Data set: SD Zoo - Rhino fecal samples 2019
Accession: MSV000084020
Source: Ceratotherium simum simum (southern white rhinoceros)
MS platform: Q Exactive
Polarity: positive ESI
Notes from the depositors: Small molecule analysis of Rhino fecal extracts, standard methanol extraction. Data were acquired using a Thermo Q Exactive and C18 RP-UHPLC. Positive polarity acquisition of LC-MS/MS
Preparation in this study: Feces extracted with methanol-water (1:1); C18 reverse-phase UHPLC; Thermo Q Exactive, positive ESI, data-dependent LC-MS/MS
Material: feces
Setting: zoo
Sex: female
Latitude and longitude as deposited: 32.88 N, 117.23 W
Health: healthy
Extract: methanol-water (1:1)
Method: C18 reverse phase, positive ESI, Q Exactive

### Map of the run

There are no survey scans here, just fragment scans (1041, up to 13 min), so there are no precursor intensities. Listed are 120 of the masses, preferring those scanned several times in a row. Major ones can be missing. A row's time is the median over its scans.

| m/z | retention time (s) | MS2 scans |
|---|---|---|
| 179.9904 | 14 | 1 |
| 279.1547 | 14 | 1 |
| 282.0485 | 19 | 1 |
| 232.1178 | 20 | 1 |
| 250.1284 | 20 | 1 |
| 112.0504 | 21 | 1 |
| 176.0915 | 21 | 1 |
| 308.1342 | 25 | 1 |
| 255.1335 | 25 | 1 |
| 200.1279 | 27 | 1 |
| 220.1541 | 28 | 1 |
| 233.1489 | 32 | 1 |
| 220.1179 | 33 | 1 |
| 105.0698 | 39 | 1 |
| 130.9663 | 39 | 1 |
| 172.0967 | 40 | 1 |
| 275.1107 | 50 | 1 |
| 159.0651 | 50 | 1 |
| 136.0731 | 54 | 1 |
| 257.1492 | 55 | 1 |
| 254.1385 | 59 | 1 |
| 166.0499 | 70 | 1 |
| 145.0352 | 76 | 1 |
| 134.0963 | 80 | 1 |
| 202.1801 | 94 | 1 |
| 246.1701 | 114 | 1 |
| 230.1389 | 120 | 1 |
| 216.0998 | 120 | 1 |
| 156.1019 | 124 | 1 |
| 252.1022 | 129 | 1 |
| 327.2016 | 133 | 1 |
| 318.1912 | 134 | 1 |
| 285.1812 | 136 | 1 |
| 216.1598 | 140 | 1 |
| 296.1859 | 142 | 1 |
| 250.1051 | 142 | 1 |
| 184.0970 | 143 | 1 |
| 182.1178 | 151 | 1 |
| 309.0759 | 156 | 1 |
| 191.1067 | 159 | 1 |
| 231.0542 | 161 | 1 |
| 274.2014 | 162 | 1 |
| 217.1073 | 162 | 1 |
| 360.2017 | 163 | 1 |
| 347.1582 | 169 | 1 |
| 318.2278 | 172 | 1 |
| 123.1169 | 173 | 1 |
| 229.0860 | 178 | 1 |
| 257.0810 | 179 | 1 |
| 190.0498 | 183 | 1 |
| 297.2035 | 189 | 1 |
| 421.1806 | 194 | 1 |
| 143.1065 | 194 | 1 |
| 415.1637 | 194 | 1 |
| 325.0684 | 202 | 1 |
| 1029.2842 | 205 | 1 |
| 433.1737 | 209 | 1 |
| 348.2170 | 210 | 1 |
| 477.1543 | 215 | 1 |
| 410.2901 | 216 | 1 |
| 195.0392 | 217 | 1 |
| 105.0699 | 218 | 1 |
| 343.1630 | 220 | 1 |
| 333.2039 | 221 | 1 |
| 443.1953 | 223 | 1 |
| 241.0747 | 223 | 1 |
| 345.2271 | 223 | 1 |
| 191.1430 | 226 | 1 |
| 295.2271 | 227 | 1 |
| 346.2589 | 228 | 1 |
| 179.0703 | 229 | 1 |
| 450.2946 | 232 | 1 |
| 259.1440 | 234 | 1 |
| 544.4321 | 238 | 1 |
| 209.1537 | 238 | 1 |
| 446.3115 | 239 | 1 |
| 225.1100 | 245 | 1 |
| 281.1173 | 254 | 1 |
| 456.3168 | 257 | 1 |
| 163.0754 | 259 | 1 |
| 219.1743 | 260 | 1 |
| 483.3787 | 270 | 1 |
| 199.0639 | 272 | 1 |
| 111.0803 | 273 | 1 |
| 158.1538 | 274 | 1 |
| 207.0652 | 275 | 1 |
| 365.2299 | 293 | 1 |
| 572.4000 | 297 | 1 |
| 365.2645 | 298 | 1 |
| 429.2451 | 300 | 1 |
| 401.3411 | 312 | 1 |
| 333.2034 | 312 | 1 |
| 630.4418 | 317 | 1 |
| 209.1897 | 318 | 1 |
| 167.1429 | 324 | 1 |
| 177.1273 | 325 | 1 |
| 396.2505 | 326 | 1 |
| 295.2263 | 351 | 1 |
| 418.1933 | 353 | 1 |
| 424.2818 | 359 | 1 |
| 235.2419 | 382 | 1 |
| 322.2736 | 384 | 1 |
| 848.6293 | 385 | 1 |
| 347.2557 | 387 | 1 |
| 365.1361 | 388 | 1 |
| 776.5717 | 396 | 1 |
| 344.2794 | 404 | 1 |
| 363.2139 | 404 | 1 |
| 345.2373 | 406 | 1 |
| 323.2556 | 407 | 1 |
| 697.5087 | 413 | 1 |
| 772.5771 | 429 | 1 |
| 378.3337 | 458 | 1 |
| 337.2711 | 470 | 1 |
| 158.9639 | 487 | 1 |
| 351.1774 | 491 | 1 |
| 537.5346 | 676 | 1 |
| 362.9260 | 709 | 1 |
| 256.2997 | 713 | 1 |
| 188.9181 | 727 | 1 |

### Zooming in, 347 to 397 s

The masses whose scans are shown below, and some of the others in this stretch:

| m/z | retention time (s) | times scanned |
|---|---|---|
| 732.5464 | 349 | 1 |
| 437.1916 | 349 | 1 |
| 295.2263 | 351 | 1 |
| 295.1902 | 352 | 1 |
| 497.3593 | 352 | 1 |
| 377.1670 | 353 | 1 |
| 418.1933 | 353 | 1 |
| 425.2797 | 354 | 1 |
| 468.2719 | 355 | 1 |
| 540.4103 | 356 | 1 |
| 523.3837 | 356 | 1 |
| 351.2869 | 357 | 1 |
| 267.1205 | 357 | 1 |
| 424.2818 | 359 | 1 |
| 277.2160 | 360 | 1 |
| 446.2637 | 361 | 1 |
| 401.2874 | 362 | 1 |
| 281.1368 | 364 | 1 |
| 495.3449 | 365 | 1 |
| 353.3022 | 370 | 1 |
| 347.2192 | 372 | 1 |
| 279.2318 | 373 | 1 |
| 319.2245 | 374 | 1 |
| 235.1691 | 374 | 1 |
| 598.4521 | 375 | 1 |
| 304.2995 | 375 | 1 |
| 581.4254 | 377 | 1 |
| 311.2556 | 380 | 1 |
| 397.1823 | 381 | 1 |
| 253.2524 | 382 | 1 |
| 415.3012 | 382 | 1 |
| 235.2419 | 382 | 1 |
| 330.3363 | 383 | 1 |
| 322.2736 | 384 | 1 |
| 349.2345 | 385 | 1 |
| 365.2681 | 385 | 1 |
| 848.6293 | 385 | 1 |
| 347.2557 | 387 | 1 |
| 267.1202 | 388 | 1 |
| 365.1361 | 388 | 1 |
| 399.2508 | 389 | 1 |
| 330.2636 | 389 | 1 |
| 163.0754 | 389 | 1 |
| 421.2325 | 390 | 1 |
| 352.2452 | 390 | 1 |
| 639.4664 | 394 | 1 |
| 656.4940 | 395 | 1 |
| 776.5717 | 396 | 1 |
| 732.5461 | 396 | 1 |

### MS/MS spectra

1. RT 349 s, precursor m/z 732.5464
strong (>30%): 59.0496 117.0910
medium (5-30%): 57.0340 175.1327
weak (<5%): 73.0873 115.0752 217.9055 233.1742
C36H74O13, seen as [M+NH4]+; assigned to PPG (12), CC(O)COC(C)COC(C)COC(C)COC(C)COC(C)COC(C)COC(C)COC(C)COC(C)COC(C)COC(C)CO. Estimated probability 0.95. Likely class: Organooxygen compounds.
Chance of each structure for C36H74O13 [M+NH4]+:
PPG (12), CC(O)COC(C)COC(C)COC(C)COC(C)COC(C)COC(C)COC(C)COC(C)COC(C)COC(C)COC(C)CO: 0.95
not listed: 0.05
Peaks:
57.0340 C3H5O+
59.0496 C3H7O+
115.0752 C6H11O2+
117.0910 C6H13O2+
175.1327 C9H19O3+
233.1742 C12H25O4+

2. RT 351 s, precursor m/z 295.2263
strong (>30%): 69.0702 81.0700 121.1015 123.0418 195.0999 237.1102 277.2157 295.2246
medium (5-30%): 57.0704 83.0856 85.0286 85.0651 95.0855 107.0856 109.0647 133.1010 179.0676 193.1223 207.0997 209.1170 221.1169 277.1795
Mass differences fit H2O to 277.2157. By mass alone: 133.1010 C10H13+, 121.1015 C9H13+, 109.0647 C7H9O+, 107.0856 C8H11+, 95.0855 C7H11+, 85.0651 C5H9O+, 85.0286 C4H5O2+, 83.0856 C6H11+, 81.0700 C6H9+, 69.0702 C5H9+, 57.0704 C4H9+.

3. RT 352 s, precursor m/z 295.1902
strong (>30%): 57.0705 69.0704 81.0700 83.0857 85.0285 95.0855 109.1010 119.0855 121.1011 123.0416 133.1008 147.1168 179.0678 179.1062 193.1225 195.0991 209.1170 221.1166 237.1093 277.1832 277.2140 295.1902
Composition C17H27O4+; not identified further. Estimated probability 0.96.
Peaks:
57.0705 C4H9+
69.0704 C5H9+
81.0700 C6H9+
83.0857 C6H11+
85.0285 C4H5O2+
95.0855 C7H11+
109.1010 C8H13+
119.0855 C9H11+
121.1011 C9H13+
133.1008 C10H13+
147.1168 C11H15+
179.1062 C11H15O2+
193.1225 C12H17O2+
209.1170 C12H17O3+ loss of C5H10O
221.1166 C13H17O3+ loss of C4H10O
295.1902 C17H27O4+ (precursor)

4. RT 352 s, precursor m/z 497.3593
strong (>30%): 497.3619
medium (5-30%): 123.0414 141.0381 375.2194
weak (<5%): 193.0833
Best ion formula, uncertain: C30H50NaO4+. Estimated probability 0.69.
Peaks:
123.0414 C5H8NaO2+
193.0833 C9H14NaO3+
497.3619 C30H50NaO4+ (precursor)

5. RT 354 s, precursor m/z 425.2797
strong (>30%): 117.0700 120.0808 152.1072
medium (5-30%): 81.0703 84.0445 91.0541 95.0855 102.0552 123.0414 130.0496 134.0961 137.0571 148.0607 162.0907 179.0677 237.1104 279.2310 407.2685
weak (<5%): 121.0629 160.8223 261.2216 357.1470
Likely formula C26H36N2O3 ([M+H]+, ion C26H37N2O3+). Estimated probability 0.95. Likely class: Carboxylic acids and derivatives.
Chance of each structure for C26H36N2O3 [M+H]+:
CCCCCCCC(=O)NC(Cc1ccccc1)C(=O)NC(CO)Cc1ccccc1 (in silico): 0.20
not listed: 0.80
Peaks:
81.0703 C6H9+
84.0445 C4H6NO+
91.0541 C7H7+
95.0855 C7H11+
102.0552 C4H8NO2+
117.0700 C9H9+
120.0808 C8H10N+
130.0496 C5H8NO3+
134.0961 C9H12N+
152.1072 C9H14NO+
162.0907 C10H12NO+
261.2216 C18H29O+
279.2310 C18H31O2+
407.2685 C26H35N2O2+ loss of H2O

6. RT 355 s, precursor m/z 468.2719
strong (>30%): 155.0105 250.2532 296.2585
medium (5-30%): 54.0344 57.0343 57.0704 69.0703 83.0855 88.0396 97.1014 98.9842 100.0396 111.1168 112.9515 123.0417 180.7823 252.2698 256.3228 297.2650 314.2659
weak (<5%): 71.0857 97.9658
A weak lead: LPS O-15:1, C21H42NO8P, [M+H]+. Estimated probability 0.89.
Peaks:
54.0344 C3H4N+
57.0343 C3H5O+
57.0704 C4H9+
69.0703 C5H9+
71.0857 C5H11+
83.0855 C6H11+
88.0396 C3H6NO2+
97.1014 C7H13+
98.9842 H4O4P+
100.0396 C4H6NO2+
111.1168 C8H15+
155.0105 C3H8O5P+
250.2532 C17H32N+
296.2585 C18H34NO2+

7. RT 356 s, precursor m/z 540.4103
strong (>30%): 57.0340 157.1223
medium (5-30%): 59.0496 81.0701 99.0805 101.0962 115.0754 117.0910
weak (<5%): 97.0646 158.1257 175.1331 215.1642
Likely formula C27H54O9 ([M+NH4]+, ion C27H58NO9+). Estimated probability 0.89.
Chance of each structure for C27H54O9 [M+NH4]+:
C=CCOCC(C)OCC(C)OCC(C)OCC(C)OCC(C)OCC(C)OCC(C)OCC(C)O (in silico): 0.19
C=CCOC(C)COC(C)COC(C)COC(C)COC(C)COC(C)COC(C)COC(C)CO (in silico): 0.03
not listed: 0.78
Peaks:
57.0340 C3H5O+
59.0496 C3H7O+
81.0701 C6H9+
99.0805 C6H11O+
101.0962 C6H13O+
115.0754 C6H11O2+
117.0910 C6H13O2+
157.1223 C9H17O2+
215.1642 C12H23O3+

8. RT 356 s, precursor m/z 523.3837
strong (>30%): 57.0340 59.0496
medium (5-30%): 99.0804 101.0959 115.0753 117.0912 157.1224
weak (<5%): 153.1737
Comes out with scan 7, and together they fit one molecule, C27H54O9, as [M+NH4]+ there and [M+H]+ here. That would make the ion C27H55O9+.
Peaks:
57.0340 C3H5O+
59.0496 C3H7O+
99.0804 C6H11O+
101.0959 C6H13O+
115.0753 C6H11O2+
117.0912 C6H13O2+
157.1224 C9H17O2+

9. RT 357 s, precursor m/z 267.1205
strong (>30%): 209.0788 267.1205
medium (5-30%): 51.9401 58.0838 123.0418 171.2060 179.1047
Composition C12H20NaO5+; not identified further. Estimated probability 0.92.
Peaks:
123.0418 C5H8NaO2+
179.1047 C9H16NaO2+ loss of C3H4O3
209.0788 C9H14NaO4+ loss of C3H6O
267.1205 C12H20NaO5+ (precursor)

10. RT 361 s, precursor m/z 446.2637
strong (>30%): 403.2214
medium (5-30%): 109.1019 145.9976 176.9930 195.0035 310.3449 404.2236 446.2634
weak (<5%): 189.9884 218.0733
A weak lead: LPE O-15:1, C20H42NO6P, [M+Na]+. Estimated probability 0.83.
Peaks:
109.1019 C8H13+
145.9976 C2H6NNaO3P+
176.9930 C3H7NaO5P+
189.9884 C3H6NNaO5P+
195.0035 C3H9NaO6P+
403.2214 C18H37NaO6P+ loss of C2H5N
446.2634 C20H42NNaO6P+ (precursor)

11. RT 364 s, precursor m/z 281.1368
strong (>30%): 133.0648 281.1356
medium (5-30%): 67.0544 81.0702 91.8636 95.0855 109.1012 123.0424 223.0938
Likely formula C15H20O5 ([M+H]+, ion C15H21O5+). Estimated probability 0.84.
Peaks:
67.0544 C5H7+
81.0702 C6H9+
95.0855 C7H11+
109.1012 C8H13+
133.0648 C9H9O+
281.1356 C15H21O5+ (precursor)

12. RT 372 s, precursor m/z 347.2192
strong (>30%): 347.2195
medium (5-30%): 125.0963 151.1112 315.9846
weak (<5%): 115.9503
Composition C19H32NaO4+; not identified further. Another ion of the same compound would help confirm this. Estimated probability 0.95.
Peaks:
125.0963 C8H13O+
151.1112 C10H15O+
347.2195 C19H32NaO4+ (precursor)

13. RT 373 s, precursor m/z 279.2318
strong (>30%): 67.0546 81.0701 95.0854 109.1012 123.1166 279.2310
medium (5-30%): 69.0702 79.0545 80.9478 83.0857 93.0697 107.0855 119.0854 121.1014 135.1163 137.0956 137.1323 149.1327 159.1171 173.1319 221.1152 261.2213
Composition C18H31O2+; not identified further. Estimated probability 1.00. Likely class: Fatty Acyls.
Peaks:
67.0546 C5H7+
69.0702 C5H9+
79.0545 C6H7+
81.0701 C6H9+
83.0857 C6H11+
93.0697 C7H9+
95.0854 C7H11+
107.0855 C8H11+
109.1012 C8H13+
119.0854 C9H11+
121.1014 C9H13+
123.1166 C9H15+
135.1163 C10H15+
137.0956 C9H13O+
137.1323 C10H17+
149.1327 C11H17+
261.2213 C18H29O+ loss of H2O
279.2310 C18H31O2+ (precursor)

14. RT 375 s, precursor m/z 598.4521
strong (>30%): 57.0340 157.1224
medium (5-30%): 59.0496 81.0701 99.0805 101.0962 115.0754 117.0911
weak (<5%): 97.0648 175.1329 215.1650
Likely formula C30H60O10 ([M+NH4]+, ion C30H64NO10+). Estimated probability 0.95. Likely class: Organooxygen compounds.
Chance of each structure for C30H60O10 [M+NH4]+:
C=CCOCC(C)OCC(C)OCC(C)OCC(C)OCC(C)OCC(C)OCC(C)OCC(C)OCC(C)O (in silico): 0.18
C=CCOC(C)COC(C)COC(C)COC(C)COC(C)COC(C)COC(C)COC(C)COC(C)CO (in silico): 0.05
not listed: 0.77
Peaks:
57.0340 C3H5O+
59.0496 C3H7O+
81.0701 C6H9+
99.0805 C6H11O+
101.0962 C6H13O+
115.0754 C6H11O2+
117.0911 C6H13O2+
157.1224 C9H17O2+
215.1650 C12H23O3+

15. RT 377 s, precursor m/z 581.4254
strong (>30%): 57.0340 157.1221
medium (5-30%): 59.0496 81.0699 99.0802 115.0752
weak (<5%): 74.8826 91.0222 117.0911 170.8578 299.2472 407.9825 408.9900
Elutes with scan 14, and the two masses fit one molecule, C30H60O10, as [M+NH4]+ there and [M+H]+ here. The ion is then C30H61O10+.
Chance of each structure:
C=CCOCC(C)OCC(C)OCC(C)OCC(C)OCC(C)OCC(C)OCC(C)OCC(C)OCC(C)O as [M+H]+ (in silico): 0.09
PPG (10), CC(O)COC(C)COC(C)COC(C)COC(C)COC(C)COC(C)COC(C)COC(C)COC(C)CO as [M+H-H2O]+: 0.09
C=CCOC(C)COC(C)COC(C)COC(C)COC(C)COC(C)COC(C)COC(C)COC(C)CO as [M+H]+ (in silico): 0.05
C=CCOCC(C)OCC(C)OCC(C)OCC(C)O as [2M+H]+: 0.05
not listed: 0.72
Peaks:
57.0340 C3H5O+
59.0496 C3H7O+
81.0699 C6H9+
99.0802 C6H11O+
115.0752 C6H11O2+
117.0911 C6H13O2+
157.1221 C9H17O2+

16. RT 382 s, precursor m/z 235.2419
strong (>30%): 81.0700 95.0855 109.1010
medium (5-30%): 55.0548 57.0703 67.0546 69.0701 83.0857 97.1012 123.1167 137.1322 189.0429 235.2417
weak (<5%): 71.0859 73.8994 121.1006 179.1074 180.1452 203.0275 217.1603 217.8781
Composition C17H31+; not identified further. Estimated probability 1.00.
Chance of each structure:
heptadeca-8,10-dien-7-ol, CCCCCCC=CC=CC(O)CCCCCC as [M+H-H2O]+: 0.07
heptadeca-9,11-dien-8-ol, CCCCCC=CC=CC(O)CCCCCCC as [M+H-H2O]+: 0.07
heptadeca-7,9-dien-6-ol, CCCCCCCC=CC=CC(O)CCCCC as [M+H-H2O]+: 0.07
3Z,6Z,9Z-Heptadecatriene, CCC=CCC=CCC=CCCCCCCC as [M+H]+: 0.07
not listed: 0.72
Peaks:
55.0548 C4H7+
57.0703 C4H9+
67.0546 C5H7+
69.0701 C5H9+
71.0859 C5H11+
81.0700 C6H9+
83.0857 C6H11+
95.0855 C7H11+
97.1012 C7H13+
109.1010 C8H13+
121.1006 C9H13+
123.1167 C9H15+
137.1322 C10H17+ loss of C7H14
235.2417 C17H31+ (precursor)

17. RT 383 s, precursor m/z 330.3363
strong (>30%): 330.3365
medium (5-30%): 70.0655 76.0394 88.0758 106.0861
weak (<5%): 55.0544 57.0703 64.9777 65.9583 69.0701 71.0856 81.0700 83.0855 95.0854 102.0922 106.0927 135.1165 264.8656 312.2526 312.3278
Composition C20H44NO2+; not identified further. Estimated probability 1.00.
Peaks:
55.0544 C4H7+
57.0703 C4H9+
69.0701 C5H9+
71.0856 C5H11+
81.0700 C6H9+
83.0855 C6H11+
95.0854 C7H11+
135.1165 C10H15+
330.3365 C20H44NO2+ (precursor)

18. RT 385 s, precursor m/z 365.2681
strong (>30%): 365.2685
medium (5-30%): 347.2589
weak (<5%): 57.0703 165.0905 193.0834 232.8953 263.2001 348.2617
Likely formula C22H36O4 ([M+H]+, ion C22H37O4+). Estimated probability 0.90.
Peaks:
57.0703 C4H9+
165.0905 C10H13O2+
263.2001 C17H27O2+
347.2589 C22H35O3+ loss of H2O
365.2685 C22H37O4+ (precursor)

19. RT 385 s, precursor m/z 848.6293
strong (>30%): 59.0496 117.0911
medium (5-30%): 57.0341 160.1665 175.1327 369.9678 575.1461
[M+NH4]+ of C42H86O15, probably CC(O)COC(C)COC(C)COC(C)COC(C)COC(C)COC(C)COC(C)COC(C)COC(C)COC(C)COC(C)COC(C)COC(C)CO. Estimated probability 0.79.
Chance of each structure for C42H86O15 [M+NH4]+:
CC(O)COC(C)COC(C)COC(C)COC(C)COC(C)COC(C)COC(C)COC(C)COC(C)COC(C)COC(C)COC(C)COC(C)CO: 0.79
not listed: 0.21
Peaks:
57.0341 C3H5O+
59.0496 C3H7O+
117.0911 C6H13O2+
175.1327 C9H19O3+

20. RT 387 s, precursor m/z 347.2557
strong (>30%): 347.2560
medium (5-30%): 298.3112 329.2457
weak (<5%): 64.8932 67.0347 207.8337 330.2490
[M+Na]+ of C20H36O3, probably CC(CCC1C(C)(O)CCC2C(C)(C)CCCC21C)CC(=O)O.

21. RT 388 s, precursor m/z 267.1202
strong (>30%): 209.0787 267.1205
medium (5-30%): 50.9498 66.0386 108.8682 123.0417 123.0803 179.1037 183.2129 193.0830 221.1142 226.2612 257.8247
Composition C12H20NaO5+; not identified further. Estimated probability 0.94.
Peaks:
123.0417 C5H8NaO2+
123.0803 C8H11O+
179.1037 C9H16NaO2+ loss of C3H4O3
193.0830 C9H14NaO3+ loss of C3H6O2
209.0787 C9H14NaO4+ loss of C3H6O
221.1142 C11H18NaO3+ loss of CH2O2
267.1205 C12H20NaO5+ (precursor)

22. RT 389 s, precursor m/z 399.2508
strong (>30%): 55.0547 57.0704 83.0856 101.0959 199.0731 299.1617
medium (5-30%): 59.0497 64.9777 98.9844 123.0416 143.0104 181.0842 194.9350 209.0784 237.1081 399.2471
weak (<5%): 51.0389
Composition C18H40O7P+; not identified further. Estimated probability 1.00.
Peaks:
55.0547 C4H7+
57.0704 C4H9+
59.0497 C3H7O+
83.0856 C6H11+
98.9844 H4O4P+
101.0959 C6H13O+
143.0104 C2H8O5P+
199.0731 C6H16O5P+
299.1617 C12H28O6P+
399.2471 C18H40O7P+ (precursor)

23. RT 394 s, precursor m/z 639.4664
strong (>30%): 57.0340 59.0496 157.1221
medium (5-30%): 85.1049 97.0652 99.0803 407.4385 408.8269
Best ion formula, uncertain: C33H67O11+. Estimated probability 0.66.
Chance of each structure:
PPG (11), CC(O)COC(C)COC(C)COC(C)COC(C)COC(C)COC(C)COC(C)COC(C)COC(C)COC(C)CO as [M+H-H2O]+: 0.08
C=CCOCC(C)OCC(C)OCC(C)OCC(C)OCC(C)OCC(C)OCC(C)OCC(C)OCC(C)OCC(C)O as [M+H]+ (in silico): 0.06
C=CCOC(C)COC(C)COC(C)COC(C)COC(C)COC(C)COC(C)COC(C)COC(C)COC(C)CO as [M+H]+ (in silico): 0.06
not listed: 0.80
Peaks:
57.0340 C3H5O+
59.0496 C3H7O+
97.0652 C6H9O+
99.0803 C6H11O+
157.1221 C9H17O2+

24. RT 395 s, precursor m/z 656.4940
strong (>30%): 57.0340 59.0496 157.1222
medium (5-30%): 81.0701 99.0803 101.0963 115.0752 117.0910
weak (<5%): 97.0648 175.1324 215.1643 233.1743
Likely formula C33H66O11 ([M+NH4]+, ion C33H70NO11+). Estimated probability 0.96. Likely class: Organooxygen compounds.
Chance of each structure for C33H66O11 [M+NH4]+:
C=CCOCC(C)OCC(C)OCC(C)OCC(C)OCC(C)OCC(C)OCC(C)OCC(C)OCC(C)OCC(C)O (in silico): 0.10
C=CCOC(C)COC(C)COC(C)COC(C)COC(C)COC(C)COC(C)COC(C)COC(C)COC(C)CO (in silico): 0.08
CCC(C)(C)C(=O)OCC(C)OCC(C)OCC(C)OCC(C)OCC(C)OCC(C)OCC(C)OCC(C)OCC(C)O: 0.03
C=CCOCCCOCCCOCCCOCCCOCCCOCCCOCCCOCCCOCCCOCC(C)O: 0.03
not listed: 0.76
Peaks:
57.0340 C3H5O+
59.0496 C3H7O+
81.0701 C6H9+
99.0803 C6H11O+
101.0963 C6H13O+
115.0752 C6H11O2+
117.0910 C6H13O2+
157.1222 C9H17O2+
215.1643 C12H23O3+

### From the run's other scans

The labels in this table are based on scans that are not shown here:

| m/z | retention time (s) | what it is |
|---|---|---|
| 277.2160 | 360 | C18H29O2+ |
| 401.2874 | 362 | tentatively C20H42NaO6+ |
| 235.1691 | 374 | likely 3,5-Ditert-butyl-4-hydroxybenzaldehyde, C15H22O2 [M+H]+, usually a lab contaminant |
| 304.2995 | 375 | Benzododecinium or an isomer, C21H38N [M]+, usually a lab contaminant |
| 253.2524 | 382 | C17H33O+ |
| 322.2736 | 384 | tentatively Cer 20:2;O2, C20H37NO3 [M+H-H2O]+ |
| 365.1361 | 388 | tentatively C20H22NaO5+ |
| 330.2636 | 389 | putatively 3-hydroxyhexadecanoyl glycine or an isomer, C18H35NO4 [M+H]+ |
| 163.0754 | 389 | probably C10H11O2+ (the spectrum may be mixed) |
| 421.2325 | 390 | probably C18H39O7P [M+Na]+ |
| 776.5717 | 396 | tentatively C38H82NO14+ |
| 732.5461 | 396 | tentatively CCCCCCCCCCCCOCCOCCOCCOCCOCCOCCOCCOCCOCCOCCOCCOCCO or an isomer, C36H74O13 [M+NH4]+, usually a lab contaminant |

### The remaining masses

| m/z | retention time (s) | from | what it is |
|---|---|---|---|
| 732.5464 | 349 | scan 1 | PPG (12), C36H74O13 [M+NH4]+, usually a lab contaminant |
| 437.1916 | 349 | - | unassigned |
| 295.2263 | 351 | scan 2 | unassigned |
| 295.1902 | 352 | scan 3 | C17H27O4+ |
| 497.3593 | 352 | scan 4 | tentatively C30H50NaO4+ |
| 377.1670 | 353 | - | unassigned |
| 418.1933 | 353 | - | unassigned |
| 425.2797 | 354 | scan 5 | probably C26H36N2O3 [M+H]+ |
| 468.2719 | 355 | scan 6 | tentatively LPS O-15:1, C21H42NO8P [M+H]+ |
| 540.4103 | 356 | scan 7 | probably C27H54O9 [M+NH4]+ |
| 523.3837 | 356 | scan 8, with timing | probably [M+H]+ of the molecule that gives 540.4103 (C27H54O9) |
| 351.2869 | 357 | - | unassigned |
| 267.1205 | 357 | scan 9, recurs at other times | C12H20NaO5+ (perhaps background, or a peak's tail) |
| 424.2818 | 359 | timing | probably [M+H]+ of the molecule that gives 446.2637 (tentatively LPE O-15:1) |
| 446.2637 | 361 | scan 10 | tentatively LPE O-15:1, C20H42NO6P [M+Na]+ |
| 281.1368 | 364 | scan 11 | probably C15H20O5 [M+H]+ |
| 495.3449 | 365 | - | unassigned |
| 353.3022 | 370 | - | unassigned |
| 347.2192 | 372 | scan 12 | probably C19H32NaO4+ |
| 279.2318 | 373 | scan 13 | C18H31O2+ |
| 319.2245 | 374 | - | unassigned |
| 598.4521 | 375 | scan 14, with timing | probably [M+NH4]+ of the molecule that gives 581.4254 (C30H60O10) |
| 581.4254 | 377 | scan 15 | probably C30H60O10 [M+H]+ |
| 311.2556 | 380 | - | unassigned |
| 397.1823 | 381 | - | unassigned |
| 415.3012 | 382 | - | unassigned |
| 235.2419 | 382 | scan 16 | C17H31+ |
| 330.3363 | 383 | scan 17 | C20H44NO2+ |
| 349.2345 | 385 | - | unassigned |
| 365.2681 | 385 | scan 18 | probably C22H36O4 [M+H]+ |
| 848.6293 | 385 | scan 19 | likely CC(O)COC(C)COC(C)COC(C)COC(C)COC(C)COC(C)COC(C)COC(C)COC(C)COC(C)COC(C)COC(C)COC(C)CO, C42H86O15 [M+NH4]+, usually a lab contaminant |
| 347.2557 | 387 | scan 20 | likely CC(CCC1C(C)(O)CCC2C(C)(C)CCCC21C)CC(=O)O, C20H36O3 [M+Na]+ |
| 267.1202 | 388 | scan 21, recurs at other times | C12H20NaO5+ (perhaps background, or a peak's tail) |
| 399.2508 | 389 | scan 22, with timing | probably [M+H]+ of the molecule that gives 421.2325 (C18H39O7P) |
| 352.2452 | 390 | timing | probably [M+Na]+ of the molecule that gives 330.2636 (putatively 3-hydroxyhexadecanoyl glycine or an isomer) |
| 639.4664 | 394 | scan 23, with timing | probably [M+H]+ of the molecule that gives 656.4940 (C33H66O11) |
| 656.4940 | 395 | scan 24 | probably C33H66O11 [M+NH4]+ |

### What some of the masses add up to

- At 356 s, 2 masses probably come from one molecule, C27H54O9: 540.4103 [M+NH4]+ and 523.3837 [M+H]+.
- At 361 s, 2 masses probably come from one molecule, tentatively LPE O-15:1 (C20H42NO6P): 446.2637 [M+Na]+ and 424.2818 [M+H]+.
- At 377 s, 2 masses probably come from one molecule, C30H60O10: 581.4254 [M+H]+ and 598.4521 [M+NH4]+.
- At 389 s, 2 masses probably come from one molecule, putatively 3-hydroxyhexadecanoyl glycine or an isomer (C18H35NO4): 330.2636 [M+H]+ and 352.2452 [M+Na]+.
- At 390 s, 2 masses probably come from one molecule, C18H39O7P: 421.2325 [M+Na]+ and 399.2508 [M+H]+.
- At 395 s, 2 masses probably come from one molecule, C33H66O11: 656.4940 [M+NH4]+ and 639.4664 [M+H]+.